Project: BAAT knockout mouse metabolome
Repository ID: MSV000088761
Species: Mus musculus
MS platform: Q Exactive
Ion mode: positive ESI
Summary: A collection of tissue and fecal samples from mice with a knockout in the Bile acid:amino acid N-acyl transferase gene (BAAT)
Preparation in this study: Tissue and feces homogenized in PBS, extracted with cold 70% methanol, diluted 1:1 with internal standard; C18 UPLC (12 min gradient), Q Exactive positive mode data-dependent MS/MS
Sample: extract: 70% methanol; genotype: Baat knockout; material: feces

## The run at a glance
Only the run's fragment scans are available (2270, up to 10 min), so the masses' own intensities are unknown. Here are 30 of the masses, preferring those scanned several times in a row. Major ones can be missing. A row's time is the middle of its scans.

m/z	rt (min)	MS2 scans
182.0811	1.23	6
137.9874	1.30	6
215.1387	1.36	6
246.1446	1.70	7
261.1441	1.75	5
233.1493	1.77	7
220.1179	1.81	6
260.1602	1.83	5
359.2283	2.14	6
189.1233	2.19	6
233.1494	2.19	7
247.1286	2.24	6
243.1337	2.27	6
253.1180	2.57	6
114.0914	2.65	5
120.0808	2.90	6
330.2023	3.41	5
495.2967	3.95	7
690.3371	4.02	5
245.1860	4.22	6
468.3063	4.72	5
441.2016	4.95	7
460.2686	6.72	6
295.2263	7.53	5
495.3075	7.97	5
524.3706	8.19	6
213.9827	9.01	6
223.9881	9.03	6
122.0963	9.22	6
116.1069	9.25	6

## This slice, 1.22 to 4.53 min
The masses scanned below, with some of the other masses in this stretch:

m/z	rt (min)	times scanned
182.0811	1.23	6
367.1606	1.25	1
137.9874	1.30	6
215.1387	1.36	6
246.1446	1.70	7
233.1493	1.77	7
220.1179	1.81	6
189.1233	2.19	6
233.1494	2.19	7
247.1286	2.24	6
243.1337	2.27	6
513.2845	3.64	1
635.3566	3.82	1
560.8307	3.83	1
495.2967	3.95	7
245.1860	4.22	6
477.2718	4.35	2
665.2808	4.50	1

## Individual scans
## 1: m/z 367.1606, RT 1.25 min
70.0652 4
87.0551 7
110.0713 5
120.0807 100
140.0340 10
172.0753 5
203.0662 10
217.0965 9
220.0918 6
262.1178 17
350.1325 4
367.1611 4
[M+H]+ of C16H22N4O6; probably Phe-Asn-Ser, NC(=O)CC(NC(=O)C(N)Cc1ccccc1)C(=O)NC(CO)C(=O)O or a near isomer.
Fragment ions: 367.1611 precursor | 262.1178 C13H16N3O3+ | 220.0918 C7H14N3O5+ | 217.0965 C12H13N2O2+ | 203.0662 C7H11N2O5+ | 172.0753 C11H10NO+ | 140.0340 C6H6NO3+ | 120.0807 C8H10N+ | 110.0713 C5H8N3+ | 87.0551 C3H7N2O+ | 70.0652 C4H8N+

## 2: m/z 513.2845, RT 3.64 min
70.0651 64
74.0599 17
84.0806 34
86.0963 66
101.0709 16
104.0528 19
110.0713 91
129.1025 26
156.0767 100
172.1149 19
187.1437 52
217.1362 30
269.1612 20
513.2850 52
Tentative composition C23H41N6O5S+.
Fragment ions: 513.2850 precursor | 269.1612 C12H21N4O3+ | 217.1362 C10H21N2OS+ | 187.1437 C9H19N2O2+ | 172.1149 C9H18NS+ | 156.0767 C6H10N3O2+ | 129.1025 C6H13N2O+ | 110.0713 C5H8N3+ | 104.0528 C4H10NS+ | 101.0709 C4H9N2O+ | 86.0963 C5H12N+ | 84.0806 C5H10N+ | 74.0599 C3H8NO+ | 70.0651 C4H8N+

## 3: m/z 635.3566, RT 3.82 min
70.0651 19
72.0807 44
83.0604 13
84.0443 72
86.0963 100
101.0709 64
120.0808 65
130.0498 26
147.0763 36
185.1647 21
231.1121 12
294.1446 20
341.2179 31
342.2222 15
C30H48N7O8+; most likely C30H47N7O8 as [M+H]+. No structure assigned. What was isolated is the M+1 isotope of that ion.

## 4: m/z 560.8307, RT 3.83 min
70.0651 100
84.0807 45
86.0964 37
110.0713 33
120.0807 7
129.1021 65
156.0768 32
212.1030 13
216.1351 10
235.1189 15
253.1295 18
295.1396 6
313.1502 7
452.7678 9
Fragments with one fitting formula: 156.0768 C6H10N3O2+, 129.1021 C6H13N2O+, 120.0807 C8H10N+, 110.0713 C5H8N3+, 86.0964 C5H12N+, 84.0807 C5H10N+, 70.0651 C4H8N+. Often a marker: 110.0713 (histidine immonium), 86.0964 (leucine or isoleucine immonium), 84.0807 (lysine or pipecolate immonium); isomers are possible.

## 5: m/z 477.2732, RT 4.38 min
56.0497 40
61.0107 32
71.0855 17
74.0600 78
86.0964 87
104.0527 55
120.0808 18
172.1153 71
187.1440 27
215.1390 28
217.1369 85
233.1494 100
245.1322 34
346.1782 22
[M+H]+ of C21H40N4O6S; a weak lead is CCC(C)C(NC(=O)C(N)CCSC)C(=O)NC(C(=O)NC(CC(C)C)C(=O)O)C(C)O or something close to it.
Fragment ions: 346.1782 C15H28N3O4S+ | 233.1494 C10H21N2O4+ | 217.1369 C10H21N2OS+ | 215.1390 C10H19N2O3+ | 187.1440 C9H19N2O2+ | 172.1153 C9H18NS+ | 120.0808 C8H10N+ | 104.0527 C4H10NS+ | 86.0964 C5H12N+ | 74.0600 C3H8NO+ | 71.0855 C5H11+ | 61.0107 C2H5S+ | 56.0497 C3H6N+

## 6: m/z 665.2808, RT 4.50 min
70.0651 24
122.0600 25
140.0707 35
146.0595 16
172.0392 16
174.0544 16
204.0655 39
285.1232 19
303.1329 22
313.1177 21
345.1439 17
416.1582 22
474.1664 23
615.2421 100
C34H41N4O10+; most likely C34H40N4O10 as [M+H]+. No structure assigned.
Fragment ions: 474.1664 C26H24N3O6+ | 416.1582 C21H24N2O7+• | 345.1439 C18H21N2O5+ | 313.1177 C17H17N2O4+ | 303.1329 C16H19N2O4+ | 285.1232 C16H17N2O3+ | 204.0655 C11H10NO3+ | 174.0544 C10H8NO2+ | 172.0392 C10H6NO2+ | 146.0595 C9H8NO+ | 140.0707 C7H10NO2+ | 122.0600 C7H8NO+ | 70.0651 C4H8N+

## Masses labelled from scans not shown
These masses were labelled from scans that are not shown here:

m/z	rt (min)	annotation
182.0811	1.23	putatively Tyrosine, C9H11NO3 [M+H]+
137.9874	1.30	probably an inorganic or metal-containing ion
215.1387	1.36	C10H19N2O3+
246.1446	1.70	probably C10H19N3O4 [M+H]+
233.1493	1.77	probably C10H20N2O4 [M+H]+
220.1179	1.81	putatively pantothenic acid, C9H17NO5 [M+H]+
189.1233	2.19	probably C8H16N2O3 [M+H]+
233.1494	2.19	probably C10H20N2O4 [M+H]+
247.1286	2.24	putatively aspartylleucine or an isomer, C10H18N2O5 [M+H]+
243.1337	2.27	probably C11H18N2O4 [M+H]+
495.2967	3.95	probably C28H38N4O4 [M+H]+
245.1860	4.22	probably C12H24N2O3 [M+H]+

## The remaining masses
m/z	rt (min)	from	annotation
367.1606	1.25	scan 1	likely Phe-Asn-Ser or an isomer, C16H22N4O6 [M+H]+
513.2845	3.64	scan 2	tentatively C23H41N6O5S+
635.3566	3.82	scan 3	perhaps an isotope peak of C30H48N7O8+
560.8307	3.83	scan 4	unassigned
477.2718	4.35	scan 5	tentatively CCC(C)C(NC(=O)C(N)CCSC)C(=O)NC(C(=O)NC(CC(C)C)C(=O)O)C(C)O or an isomer, C21H40N4O6S [M+H]+
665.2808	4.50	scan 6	probably C34H40N4O10 [M+H]+